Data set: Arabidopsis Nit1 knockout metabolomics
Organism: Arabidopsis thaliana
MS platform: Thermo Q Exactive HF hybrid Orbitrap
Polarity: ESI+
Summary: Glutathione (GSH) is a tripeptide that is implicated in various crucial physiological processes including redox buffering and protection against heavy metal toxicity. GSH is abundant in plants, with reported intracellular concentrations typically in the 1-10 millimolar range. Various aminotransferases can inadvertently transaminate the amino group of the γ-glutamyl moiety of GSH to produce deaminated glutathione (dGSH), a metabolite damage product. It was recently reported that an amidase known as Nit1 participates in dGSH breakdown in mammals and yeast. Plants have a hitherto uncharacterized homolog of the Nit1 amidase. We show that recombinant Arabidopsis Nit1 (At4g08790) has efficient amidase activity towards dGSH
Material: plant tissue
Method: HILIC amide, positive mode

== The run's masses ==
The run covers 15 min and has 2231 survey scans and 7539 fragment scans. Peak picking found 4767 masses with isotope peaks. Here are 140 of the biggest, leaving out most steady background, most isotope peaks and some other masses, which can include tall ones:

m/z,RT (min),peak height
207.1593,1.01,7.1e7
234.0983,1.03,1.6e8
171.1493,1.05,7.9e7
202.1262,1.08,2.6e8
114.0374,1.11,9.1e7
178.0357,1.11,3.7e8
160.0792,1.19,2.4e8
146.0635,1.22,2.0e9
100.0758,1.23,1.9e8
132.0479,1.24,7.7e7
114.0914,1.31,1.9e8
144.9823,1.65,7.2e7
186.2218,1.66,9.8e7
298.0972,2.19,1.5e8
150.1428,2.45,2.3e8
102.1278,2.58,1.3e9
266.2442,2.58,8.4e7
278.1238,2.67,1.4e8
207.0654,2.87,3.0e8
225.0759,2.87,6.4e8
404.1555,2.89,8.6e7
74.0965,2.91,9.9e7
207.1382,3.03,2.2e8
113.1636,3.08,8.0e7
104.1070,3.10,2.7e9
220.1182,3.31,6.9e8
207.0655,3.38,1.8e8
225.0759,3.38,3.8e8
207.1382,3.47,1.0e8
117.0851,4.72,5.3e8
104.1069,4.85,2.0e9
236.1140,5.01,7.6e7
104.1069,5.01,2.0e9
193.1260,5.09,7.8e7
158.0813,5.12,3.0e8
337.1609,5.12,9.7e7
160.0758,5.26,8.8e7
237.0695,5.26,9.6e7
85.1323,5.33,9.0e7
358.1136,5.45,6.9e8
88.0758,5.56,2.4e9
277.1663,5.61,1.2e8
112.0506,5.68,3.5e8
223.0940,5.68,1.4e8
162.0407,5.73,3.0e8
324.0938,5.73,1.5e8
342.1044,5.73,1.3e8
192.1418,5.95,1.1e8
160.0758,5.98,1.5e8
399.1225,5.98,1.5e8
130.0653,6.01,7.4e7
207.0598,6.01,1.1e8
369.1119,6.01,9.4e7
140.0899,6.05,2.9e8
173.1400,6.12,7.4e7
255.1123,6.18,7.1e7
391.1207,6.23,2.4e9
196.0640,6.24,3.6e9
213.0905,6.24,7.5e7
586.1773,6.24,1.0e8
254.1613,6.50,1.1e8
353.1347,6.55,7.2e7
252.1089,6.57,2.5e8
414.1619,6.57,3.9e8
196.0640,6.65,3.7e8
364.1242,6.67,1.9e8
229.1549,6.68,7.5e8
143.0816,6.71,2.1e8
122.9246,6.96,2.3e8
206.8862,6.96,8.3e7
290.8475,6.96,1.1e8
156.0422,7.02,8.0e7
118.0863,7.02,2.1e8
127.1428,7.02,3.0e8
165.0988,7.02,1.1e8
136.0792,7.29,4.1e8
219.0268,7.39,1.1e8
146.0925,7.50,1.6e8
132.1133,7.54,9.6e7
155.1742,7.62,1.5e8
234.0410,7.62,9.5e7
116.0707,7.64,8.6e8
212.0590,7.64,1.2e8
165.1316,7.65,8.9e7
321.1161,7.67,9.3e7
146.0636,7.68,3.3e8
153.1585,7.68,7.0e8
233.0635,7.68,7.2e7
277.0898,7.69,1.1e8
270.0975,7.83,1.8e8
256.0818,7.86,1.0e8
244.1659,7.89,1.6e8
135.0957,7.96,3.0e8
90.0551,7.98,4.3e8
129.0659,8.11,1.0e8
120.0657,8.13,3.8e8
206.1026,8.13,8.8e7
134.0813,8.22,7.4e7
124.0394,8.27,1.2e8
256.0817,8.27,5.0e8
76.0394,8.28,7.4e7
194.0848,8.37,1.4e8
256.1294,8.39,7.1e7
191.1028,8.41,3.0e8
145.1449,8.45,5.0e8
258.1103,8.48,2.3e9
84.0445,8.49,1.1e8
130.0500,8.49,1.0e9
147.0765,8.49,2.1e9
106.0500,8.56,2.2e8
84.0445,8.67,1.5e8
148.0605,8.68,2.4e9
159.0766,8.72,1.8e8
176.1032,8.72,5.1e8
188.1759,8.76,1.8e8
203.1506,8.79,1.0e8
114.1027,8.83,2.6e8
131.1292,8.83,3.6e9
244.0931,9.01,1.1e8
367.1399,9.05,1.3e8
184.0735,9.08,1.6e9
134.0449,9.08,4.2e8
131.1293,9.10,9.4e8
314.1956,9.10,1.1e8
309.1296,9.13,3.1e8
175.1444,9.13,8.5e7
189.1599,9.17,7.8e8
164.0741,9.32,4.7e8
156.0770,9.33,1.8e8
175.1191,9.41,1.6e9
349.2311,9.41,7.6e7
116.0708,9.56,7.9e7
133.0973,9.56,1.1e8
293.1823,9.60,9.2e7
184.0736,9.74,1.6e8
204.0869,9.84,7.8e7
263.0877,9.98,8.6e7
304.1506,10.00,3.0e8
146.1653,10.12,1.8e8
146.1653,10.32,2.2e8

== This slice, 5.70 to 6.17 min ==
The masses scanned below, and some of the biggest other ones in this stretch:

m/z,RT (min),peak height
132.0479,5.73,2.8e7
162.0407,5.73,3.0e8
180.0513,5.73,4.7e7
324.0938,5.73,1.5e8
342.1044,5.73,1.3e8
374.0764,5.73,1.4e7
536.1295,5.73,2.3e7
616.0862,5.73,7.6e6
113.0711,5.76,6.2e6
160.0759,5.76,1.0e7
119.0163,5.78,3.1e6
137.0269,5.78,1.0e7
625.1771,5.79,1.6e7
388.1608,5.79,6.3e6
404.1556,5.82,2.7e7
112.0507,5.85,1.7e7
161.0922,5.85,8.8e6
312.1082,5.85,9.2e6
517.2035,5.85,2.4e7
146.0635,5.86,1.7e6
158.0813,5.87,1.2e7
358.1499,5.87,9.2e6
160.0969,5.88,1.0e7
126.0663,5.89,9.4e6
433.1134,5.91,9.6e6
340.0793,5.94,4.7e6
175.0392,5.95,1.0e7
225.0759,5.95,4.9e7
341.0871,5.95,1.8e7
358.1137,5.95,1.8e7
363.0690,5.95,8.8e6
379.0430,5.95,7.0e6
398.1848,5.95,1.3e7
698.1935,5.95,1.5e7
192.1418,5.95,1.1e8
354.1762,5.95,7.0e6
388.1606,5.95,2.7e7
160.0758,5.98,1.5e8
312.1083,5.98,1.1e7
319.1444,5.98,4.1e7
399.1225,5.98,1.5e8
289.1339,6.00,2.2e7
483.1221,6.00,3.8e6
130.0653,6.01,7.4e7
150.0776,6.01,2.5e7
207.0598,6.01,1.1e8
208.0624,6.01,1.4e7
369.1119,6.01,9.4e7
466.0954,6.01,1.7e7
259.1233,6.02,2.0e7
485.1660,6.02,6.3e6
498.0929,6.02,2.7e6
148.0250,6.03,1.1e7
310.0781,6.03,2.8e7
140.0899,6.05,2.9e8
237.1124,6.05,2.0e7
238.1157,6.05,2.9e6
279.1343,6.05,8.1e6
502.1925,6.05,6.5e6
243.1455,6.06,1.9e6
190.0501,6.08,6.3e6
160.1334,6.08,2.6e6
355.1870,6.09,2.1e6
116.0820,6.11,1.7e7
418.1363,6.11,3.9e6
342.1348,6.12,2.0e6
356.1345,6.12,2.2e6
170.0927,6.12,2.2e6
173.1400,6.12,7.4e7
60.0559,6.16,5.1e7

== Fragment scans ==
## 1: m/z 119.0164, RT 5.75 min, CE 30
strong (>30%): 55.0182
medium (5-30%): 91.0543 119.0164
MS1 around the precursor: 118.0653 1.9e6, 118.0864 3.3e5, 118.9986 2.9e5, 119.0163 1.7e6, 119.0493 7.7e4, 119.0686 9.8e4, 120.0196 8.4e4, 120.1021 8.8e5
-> Best ion formula, uncertain: C4H7O2S+.
Candidates for C4H6O2S [M+H]+, with the chance of each:
  methylsulfanyl prop-2-enoate, C=CC(=O)OSC (0.27)
  sulfanylmethyl prop-2-enoate, C=CC(=O)OCS (0.11)
  something else (0.62)

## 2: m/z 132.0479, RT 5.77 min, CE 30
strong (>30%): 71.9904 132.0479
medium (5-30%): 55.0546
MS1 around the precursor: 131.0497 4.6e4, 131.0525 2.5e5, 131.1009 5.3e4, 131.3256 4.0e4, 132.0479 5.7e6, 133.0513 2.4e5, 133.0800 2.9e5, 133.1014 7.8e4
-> C5H10NOS+; most likely C5H9NOS as [M+H]+. No structure assigned.
Candidates for C5H9NOS [M+H]+, with the chance of each:
  4-hydroxybutyl thiocyanate, N#CSCCCCO (0.07)
  O=[SH]1=NCCCC=C1 (0.07)
  2-hydroxybutyl thiocyanate, CCC(O)CSC#N (0.06)
  2-propylsulfinylacetonitrile, CCCS(=O)CC#N (0.03)
  something else (0.77)

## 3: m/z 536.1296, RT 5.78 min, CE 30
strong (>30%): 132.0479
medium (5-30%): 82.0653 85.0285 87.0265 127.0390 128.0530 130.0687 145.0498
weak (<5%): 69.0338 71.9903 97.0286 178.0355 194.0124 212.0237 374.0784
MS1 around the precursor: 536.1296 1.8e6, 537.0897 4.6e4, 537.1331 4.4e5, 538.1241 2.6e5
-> Best ion formula, uncertain: C18H34NO11S3+.

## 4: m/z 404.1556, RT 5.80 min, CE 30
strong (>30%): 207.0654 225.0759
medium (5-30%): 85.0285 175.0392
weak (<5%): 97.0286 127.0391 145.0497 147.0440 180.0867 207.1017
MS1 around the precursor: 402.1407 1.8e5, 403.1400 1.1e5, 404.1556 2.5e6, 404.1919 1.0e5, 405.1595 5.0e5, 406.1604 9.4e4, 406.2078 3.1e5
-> Fragment formulas: 225.0759 C11H13O5+, 207.0654 C11H11O4+, 175.0392 C10H7O3+, 85.0285 C4H5O2+. Tentatively Sinapic acid O-glucoside, COc1cc(C=CC(=O)O)cc(OC)c1OC1OC(CO)C(O)C(O)C1O or a related isomer (C17H22O10, [M+NH4]+).
Candidates for C17H22O10 [M+NH4]+, with the chance of each:
  Sinapic acid O-glucoside, COc1cc(C=CC(=O)O)cc(OC)c1OC1OC(CO)C(O)C(O)C1O (0.26)
  Sinapoylhexoside, COc1cc(C=CC(=O)OC2OC(CO)C(O)C(O)C2O)cc(OC)c1O (0.26)
  something else (0.48)

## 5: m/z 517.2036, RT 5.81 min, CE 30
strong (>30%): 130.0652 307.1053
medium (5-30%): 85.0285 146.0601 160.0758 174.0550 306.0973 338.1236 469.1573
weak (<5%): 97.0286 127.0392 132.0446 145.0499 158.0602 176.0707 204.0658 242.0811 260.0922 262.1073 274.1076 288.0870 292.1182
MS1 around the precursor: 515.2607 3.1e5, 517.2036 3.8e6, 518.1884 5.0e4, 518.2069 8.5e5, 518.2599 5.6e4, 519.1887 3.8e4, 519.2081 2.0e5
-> Assigned product ions: 338.1236 C16H20NO7+, 306.0973 C15H16NO6+, 160.0758 C10H10NO+, 146.0601 C9H8NO+, 130.0652 C9H8N+, 85.0285 C4H5O2+. Tentatively O=C(O)Cc1cn(C2OC(CO)C(O)C(O)C2OC2OC(CO)C(O)C(O)C2O)c2ccccc12 or a related isomer (C22H29NO12, [M+NH4]+).

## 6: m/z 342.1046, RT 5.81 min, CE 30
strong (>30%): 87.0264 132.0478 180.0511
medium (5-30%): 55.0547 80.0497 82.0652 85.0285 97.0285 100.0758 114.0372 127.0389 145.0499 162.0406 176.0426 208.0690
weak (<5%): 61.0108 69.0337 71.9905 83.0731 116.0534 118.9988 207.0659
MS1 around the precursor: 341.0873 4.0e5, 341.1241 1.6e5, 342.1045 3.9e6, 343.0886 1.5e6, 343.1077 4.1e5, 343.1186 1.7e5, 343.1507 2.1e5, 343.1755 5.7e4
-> Precursor loses C6H10O5 to 180.0511, C6H12O6 to 162.0406. Peaks explained: 132.0478 C5H10NOS+, 87.0264 C4H7S+. Tentatively 4-(methylthio)butyldesulfoglucosinolate, CSCCCCC(=NO)SC1OC(CO)C(O)C(O)C1O (C12H23NO6S2, [M+H]+).
Candidates for C12H23NO6S2 [M+H]+, with the chance of each:
  4-(methylthio)butyldesulfoglucosinolate, CSCCCCC(=NO)SC1OC(CO)C(O)C(O)C1O (0.67)
  something else (0.33)

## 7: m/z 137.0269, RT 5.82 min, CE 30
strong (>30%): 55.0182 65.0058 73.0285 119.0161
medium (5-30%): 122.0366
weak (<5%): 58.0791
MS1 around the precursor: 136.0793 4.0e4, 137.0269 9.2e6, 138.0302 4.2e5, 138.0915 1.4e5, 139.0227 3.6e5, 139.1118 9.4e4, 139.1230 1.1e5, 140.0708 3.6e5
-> Precursor loses H2O to 119.0161. Fragments: 73.0285 C3H5O2+, 65.0058 CH5OS+, 55.0182 C3H3O+. [M+H]+ of C4H8O3S, probably 3-methylsulfinylpropanoic acid, C[S+]([O-])CCC(=O)O.
Candidates for C4H8O3S [M+H]+, with the chance of each:
  3-methylsulfinylpropanoic acid, C[S+]([O-])CCC(=O)O (0.72)
  something else (0.28)

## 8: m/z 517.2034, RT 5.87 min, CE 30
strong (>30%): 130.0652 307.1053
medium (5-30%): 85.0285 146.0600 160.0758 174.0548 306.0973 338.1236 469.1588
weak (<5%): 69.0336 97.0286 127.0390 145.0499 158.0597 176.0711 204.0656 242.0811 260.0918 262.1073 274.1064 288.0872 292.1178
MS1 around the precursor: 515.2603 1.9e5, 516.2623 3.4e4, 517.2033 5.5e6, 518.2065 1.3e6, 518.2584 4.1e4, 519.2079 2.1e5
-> Tentatively O=C(O)Cc1cn(C2OC(CO)C(O)C(O)C2OC2OC(CO)C(O)C(O)C2O)c2ccccc12 or a related isomer (C22H29NO12, [M+NH4]+).

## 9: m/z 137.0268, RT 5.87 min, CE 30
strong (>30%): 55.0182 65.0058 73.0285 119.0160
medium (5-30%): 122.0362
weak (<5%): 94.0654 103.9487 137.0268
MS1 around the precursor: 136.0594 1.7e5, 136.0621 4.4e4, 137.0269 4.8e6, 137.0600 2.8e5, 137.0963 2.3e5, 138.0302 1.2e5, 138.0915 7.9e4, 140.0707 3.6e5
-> Precursor loses H2O to 119.0160. [M+H]+ of C4H8O3S, probably 3-methylsulfinylpropanoic acid, C[S+]([O-])CCC(=O)O.
Candidates for C4H8O3S [M+H]+, with the chance of each:
  3-methylsulfinylpropanoic acid, C[S+]([O-])CCC(=O)O (0.72)
  something else (0.28)

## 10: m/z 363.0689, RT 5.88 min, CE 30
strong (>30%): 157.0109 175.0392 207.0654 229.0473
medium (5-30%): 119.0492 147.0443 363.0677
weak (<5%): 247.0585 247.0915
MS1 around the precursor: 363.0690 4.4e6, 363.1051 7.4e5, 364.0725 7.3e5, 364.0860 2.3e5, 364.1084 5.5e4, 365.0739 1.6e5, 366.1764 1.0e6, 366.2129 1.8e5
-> Assigned product ions: 229.0473 C11H10NaO4+, 207.0654 C11H11O4+, 175.0392 C10H7O3+, 157.0109 C4H6NaO5+, 147.0443 C9H7O2+, 119.0492 C8H7O+. Tentatively Sinapoyl malate, COc1cc(C=CC(=O)OC(CC(=O)O)C(=O)O)cc(OC)c1O (C15H16O9, [M+Na]+).
Candidates for C15H16O9 [M+Na]+, with the chance of each:
  Sinapoyl malate, COc1cc(C=CC(=O)OC(CC(=O)O)C(=O)O)cc(OC)c1O (0.68)
  something else (0.32)

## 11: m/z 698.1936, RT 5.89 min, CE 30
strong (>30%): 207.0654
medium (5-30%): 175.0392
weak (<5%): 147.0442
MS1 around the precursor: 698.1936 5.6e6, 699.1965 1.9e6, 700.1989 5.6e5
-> Elutes with scan 10, and the two masses fit one molecule, C15H16O9, as [M+Na]+ there and [2M+NH4]+ here. So this ion is probably C30H36NO18+.

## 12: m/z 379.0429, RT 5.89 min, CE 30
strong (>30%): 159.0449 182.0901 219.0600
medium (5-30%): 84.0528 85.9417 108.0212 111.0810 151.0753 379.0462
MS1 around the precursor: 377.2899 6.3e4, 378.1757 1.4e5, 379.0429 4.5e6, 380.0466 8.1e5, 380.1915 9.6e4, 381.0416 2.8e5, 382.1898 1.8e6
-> Comes out with scan 10, and the two masses fit one molecule, C15H16O9, as [M+Na]+ there and [M+K]+ here. The ion is then C15H16KO9+.

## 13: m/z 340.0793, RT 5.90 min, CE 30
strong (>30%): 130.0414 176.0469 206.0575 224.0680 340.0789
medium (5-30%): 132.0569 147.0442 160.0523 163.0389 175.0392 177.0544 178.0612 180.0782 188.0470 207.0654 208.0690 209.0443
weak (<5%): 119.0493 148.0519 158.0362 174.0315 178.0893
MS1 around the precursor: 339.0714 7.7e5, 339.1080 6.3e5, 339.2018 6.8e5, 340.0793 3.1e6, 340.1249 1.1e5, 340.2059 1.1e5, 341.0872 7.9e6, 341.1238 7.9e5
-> Candidate ion formulas, none certain: C16H13F3NO4+, score 0.38. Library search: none.

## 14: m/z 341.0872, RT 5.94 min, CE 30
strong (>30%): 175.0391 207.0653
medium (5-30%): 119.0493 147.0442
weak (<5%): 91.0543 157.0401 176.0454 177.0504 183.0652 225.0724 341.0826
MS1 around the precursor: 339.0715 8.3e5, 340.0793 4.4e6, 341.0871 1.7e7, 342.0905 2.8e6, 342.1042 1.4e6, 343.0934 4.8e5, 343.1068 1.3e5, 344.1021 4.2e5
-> Comes out with scan 10, and the two masses fit one molecule, C15H16O9, as [M+Na]+ there and [M+H]+ here. [M+H]+, C15H16O9, COc1cc(C=CC(=O)OC(CC(=O)O)C(=O)O)cc(OC)c1O, Sinapoyl malate [level 2]

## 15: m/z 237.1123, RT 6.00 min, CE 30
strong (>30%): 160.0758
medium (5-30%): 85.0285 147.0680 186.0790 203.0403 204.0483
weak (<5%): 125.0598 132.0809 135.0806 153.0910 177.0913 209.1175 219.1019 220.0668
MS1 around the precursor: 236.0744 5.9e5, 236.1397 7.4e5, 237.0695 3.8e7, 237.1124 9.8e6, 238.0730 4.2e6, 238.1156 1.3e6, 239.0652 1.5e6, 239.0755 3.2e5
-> The ion is C13H17O4+. This scan alone may not settle the call. Some main peaks are unassigned, so the spectrum may be mixed. The spectrum may be mixed.

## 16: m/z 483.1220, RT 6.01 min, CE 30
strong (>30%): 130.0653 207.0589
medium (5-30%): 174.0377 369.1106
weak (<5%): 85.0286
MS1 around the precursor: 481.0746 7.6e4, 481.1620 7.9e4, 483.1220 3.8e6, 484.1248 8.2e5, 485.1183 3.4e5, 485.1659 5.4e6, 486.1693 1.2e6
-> Assigned product ions: 207.0589 C10H11N2OS+, 130.0653 C9H8N+. Best ion formula, uncertain: C16H27N4O9S2+.

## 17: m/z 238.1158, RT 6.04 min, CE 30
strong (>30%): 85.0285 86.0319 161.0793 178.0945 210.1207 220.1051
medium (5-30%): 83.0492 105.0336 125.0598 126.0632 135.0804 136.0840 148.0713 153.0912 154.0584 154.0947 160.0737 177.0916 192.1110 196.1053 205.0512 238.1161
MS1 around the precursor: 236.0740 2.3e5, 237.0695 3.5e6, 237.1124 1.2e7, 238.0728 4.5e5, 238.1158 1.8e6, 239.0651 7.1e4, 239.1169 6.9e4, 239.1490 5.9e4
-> Precursor loses H2O to 220.1051, CO to 210.1207, C2H2O to 196.1053, C2H4O2 to 178.0945. The ion is C13H17O4+. The selected precursor is its M+1 isotope peak.

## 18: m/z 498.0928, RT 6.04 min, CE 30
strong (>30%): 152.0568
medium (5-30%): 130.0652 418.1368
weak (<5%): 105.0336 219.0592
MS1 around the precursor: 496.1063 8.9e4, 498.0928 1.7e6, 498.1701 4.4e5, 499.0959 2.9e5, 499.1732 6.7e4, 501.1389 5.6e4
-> C18H20N5O10S+; most likely C18H19N5O10S as [M+H]+. No structure assigned.

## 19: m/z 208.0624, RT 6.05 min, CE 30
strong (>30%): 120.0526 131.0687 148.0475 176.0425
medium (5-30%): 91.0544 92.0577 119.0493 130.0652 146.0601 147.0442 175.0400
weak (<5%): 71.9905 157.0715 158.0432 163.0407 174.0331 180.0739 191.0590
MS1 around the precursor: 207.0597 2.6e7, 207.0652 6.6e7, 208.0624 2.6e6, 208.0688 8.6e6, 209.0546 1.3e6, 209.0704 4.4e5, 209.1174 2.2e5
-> Best ion formula, uncertain: C10H11N2OS+. The selected precursor is its M+1 isotope peak. The spectrum may be mixed.

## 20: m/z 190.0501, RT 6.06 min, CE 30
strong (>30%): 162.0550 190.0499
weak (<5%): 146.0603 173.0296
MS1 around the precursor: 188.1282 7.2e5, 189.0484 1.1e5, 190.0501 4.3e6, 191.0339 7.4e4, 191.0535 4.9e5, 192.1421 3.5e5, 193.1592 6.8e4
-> Precursor loses CO to 162.0550. Tentatively Kynurenic acid, O=C(O)c1cc(=O)c2ccccc2[nH]1 (C10H7NO3, [M+H]+).
Candidates for C10H7NO3 [M+H]+, with the chance of each:
  Kynurenic acid, O=C(O)c1cc(=O)c2ccccc2[nH]1 (0.52)
  8-hydroxy-2-quinolinecarboxylic acid, O=C(O)c1ccc2cccc(O)c2n1 (0.07)
  something else (0.41)

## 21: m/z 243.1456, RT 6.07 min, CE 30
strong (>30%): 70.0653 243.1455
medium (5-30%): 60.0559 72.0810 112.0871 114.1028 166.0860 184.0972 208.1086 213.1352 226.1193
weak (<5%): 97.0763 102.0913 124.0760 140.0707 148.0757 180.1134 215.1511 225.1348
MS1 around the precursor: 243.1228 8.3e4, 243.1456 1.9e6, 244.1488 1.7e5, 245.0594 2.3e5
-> Best ion formula, uncertain: C10H19N4O3+.

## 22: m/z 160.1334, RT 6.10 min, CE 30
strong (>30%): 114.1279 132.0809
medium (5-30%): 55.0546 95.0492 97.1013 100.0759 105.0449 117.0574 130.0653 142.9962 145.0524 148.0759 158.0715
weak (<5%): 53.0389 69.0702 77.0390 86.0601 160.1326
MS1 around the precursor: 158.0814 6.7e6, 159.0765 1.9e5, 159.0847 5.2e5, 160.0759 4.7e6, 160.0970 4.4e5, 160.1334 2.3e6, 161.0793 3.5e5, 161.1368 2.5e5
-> Precursor loses CH2O2 to 114.1279. Assigned product ions: 114.1279 C7H16N+, 100.0759 C5H10NO+, 97.1013 C7H13+. The ion is C8H18NO2+. The spectrum may be mixed.

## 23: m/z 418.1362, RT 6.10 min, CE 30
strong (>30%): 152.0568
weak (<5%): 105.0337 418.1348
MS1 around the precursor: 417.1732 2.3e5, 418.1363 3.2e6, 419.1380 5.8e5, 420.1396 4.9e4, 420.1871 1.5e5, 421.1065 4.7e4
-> C18H20N5O7+; most likely C18H19N5O7 as [M+H]+. No structure assigned.

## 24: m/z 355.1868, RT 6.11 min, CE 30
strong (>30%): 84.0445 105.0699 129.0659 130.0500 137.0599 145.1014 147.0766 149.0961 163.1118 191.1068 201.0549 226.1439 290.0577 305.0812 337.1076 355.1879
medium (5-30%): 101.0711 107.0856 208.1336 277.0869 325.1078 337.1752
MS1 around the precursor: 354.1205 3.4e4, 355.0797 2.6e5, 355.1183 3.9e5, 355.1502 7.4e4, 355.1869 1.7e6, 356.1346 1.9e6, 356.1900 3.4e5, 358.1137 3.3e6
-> Precursor loses H2O to 337.1752, C5H7NO3 to 226.1439. C17H27N2O6+; most likely C17H26N2O6 as [M+H]+. No structure assigned. Likely class: Carboxylic acids and derivatives. This scan alone may not settle the call.

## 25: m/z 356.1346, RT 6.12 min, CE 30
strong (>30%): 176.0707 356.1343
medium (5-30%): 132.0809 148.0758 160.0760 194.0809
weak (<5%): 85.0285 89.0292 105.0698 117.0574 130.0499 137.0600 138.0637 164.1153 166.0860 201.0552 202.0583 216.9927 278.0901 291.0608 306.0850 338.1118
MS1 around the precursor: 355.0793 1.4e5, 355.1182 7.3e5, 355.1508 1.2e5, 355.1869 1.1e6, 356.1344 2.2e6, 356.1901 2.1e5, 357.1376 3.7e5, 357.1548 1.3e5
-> Precursor loses C6H10O5 to 194.0809, C6H12O6 to 176.0707. Best ion formula, uncertain: C16H22NO8+.

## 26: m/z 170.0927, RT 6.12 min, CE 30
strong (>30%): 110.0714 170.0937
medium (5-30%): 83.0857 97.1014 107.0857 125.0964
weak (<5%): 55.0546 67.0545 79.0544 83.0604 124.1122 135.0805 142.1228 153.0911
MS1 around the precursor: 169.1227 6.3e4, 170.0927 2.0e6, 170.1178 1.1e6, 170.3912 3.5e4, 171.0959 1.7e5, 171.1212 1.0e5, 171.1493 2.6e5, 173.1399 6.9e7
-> Precursor loses C2H4O2 to 110.0714. Assigned ions: 110.0714 C5H8N3+, 83.0857 C6H11+. [M+H]+ of C7H11N3O2, probably Histidine methyl ester, COC(=O)C(N)Cc1c[nH]cn1. Likely class: Carboxylic acids and derivatives.
Candidates for C7H11N3O2 [M+H]+, with the chance of each:
  Histidine methyl ester, COC(=O)C(N)Cc1c[nH]cn1 (0.78)
  something else (0.22)

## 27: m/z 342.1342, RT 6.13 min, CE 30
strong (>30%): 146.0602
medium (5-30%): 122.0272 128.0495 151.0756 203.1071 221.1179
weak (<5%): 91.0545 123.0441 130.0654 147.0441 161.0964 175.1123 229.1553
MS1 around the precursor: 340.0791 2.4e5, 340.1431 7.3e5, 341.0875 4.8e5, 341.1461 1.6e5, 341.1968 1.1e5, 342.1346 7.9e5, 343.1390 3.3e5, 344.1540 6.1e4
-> Assigned product ions: 221.1179 C13H17O3+, 203.1071 C13H15O2+, 161.0964 C11H13O+, 151.0756 C9H11O2+, 146.0602 C9H8NO+, 128.0495 C9H6N+. Best ion formula, uncertain: C19H20NO5+.

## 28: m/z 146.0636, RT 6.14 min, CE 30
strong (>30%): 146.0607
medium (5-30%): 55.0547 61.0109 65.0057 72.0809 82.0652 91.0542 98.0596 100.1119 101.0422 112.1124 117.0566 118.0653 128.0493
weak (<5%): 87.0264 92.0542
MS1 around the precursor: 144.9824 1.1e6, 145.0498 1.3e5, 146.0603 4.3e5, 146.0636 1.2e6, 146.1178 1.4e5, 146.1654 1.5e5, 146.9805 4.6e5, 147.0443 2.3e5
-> Precursor loses CH3NO to 101.0422, CH4S to 98.0596. Low-mass fragments fit 82.0652 C5H8N+, 72.0809 C4H10N+, 55.0547 C4H7+. Formula: undetermined. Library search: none.

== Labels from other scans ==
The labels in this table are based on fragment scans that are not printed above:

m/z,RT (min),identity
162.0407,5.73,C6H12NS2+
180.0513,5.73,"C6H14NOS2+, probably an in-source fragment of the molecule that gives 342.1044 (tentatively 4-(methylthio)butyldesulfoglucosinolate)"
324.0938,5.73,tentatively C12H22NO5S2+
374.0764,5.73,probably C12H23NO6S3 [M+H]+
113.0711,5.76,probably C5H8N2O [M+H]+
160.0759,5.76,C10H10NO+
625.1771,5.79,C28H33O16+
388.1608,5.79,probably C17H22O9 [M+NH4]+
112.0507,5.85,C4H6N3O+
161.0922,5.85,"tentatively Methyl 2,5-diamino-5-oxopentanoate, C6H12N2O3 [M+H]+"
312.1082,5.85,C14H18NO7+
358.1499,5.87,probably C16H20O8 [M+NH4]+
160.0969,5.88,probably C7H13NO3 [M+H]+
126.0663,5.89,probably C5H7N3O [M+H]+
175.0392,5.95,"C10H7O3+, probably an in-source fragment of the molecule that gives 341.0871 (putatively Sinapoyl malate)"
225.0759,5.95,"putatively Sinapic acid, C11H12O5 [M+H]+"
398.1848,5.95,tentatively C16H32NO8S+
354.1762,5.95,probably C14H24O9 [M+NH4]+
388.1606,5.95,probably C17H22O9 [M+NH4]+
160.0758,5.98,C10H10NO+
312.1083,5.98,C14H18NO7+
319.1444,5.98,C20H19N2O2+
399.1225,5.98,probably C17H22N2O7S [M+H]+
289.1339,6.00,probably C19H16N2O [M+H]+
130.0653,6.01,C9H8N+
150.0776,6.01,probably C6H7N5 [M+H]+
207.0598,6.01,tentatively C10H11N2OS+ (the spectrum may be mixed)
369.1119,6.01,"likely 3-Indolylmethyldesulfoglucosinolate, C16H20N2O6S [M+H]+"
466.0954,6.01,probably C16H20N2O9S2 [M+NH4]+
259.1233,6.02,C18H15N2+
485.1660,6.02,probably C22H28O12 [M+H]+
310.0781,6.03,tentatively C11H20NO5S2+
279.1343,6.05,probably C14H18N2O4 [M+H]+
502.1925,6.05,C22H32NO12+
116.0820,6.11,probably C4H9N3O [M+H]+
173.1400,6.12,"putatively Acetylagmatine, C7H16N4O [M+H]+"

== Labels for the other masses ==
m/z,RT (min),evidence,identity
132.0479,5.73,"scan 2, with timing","C5H10NOS+, probably an in-source fragment of the molecule that gives 342.1044 (tentatively 4-(methylthio)butyldesulfoglucosinolate)"
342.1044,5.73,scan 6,"tentatively 4-(methylthio)butyldesulfoglucosinolate, C12H23NO6S2 [M+H]+"
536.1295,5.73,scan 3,tentatively C18H34NO11S3+
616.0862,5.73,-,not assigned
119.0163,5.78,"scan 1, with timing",probably [M+H-H2O]+ of the molecule that gives 137.0269 (likely 3-methylsulfinylpropanoic acid)
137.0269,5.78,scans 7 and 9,"likely 3-methylsulfinylpropanoic acid, C4H8O3S [M+H]+"
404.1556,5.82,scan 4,"tentatively Sinapic acid O-glucoside or an isomer, C17H22O10 [M+NH4]+"
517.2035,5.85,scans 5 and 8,"tentatively O=C(O)Cc1cn(C2OC(CO)C(O)C(O)C2OC2OC(CO)C(O)C(O)C2O)c2ccccc12 or an isomer, C22H29NO12 [M+NH4]+"
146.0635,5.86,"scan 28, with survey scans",probably an isotope peak of 144.0657
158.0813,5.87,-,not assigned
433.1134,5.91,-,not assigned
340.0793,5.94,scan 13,not assigned
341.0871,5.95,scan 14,"putatively Sinapoyl malate, C15H16O9 [M+H]+"
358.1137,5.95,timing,probably [M+NH4]+ of the molecule that gives 341.0871 (putatively Sinapoyl malate)
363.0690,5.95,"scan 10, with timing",probably [M+Na]+ of the molecule that gives 341.0871 (putatively Sinapoyl malate)
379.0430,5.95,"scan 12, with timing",probably [M+K]+ of the molecule that gives 341.0871 (putatively Sinapoyl malate)
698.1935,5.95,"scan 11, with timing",probably [2M+NH4]+ of the molecule that gives 341.0871 (putatively Sinapoyl malate)
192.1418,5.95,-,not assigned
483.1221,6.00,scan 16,tentatively C16H27N4O9S2+
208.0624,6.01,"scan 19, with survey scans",probably an isotope peak of 207.0598
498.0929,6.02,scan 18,probably C18H19N5O10S [M+H]+
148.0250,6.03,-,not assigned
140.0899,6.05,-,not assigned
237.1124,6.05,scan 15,probably C13H17O4+ (the spectrum may be mixed)
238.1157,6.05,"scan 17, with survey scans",probably an isotope peak of 237.1124
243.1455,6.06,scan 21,tentatively C10H19N4O3+
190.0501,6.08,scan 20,"tentatively Kynurenic acid, C10H7NO3 [M+H]+"
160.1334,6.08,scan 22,probably C8H18NO2+ (the spectrum may be mixed)
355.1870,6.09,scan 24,probably C17H26N2O6 [M+H]+
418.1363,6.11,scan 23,probably C18H19N5O7 [M+H]+
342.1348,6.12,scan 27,tentatively C19H20NO5+
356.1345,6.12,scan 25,tentatively C16H22NO8+
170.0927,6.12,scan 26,"likely Histidine methyl ester, C7H11N3O2 [M+H]+"
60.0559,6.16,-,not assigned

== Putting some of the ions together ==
- At 5.73 min, 3 masses probably come from one molecule, tentatively 4-(methylthio)butyldesulfoglucosinolate (C12H23NO6S2): 342.1044 [M+H]+, 132.0479 fragment and 180.0513 fragment.
- At 5.78 min, 2 masses probably come from one molecule, likely 3-methylsulfinylpropanoic acid (C4H8O3S): 137.0269 [M+H]+ and 119.0163 [M+H-H2O]+.
- At 5.95 min, 6 masses probably come from one molecule, putatively Sinapoyl malate (C15H16O9): 341.0871 [M+H]+, 363.0690 [M+Na]+, 358.1137 [M+NH4]+, 379.0430 [M+K]+, 698.1935 [2M+NH4]+ and 175.0392 fragment.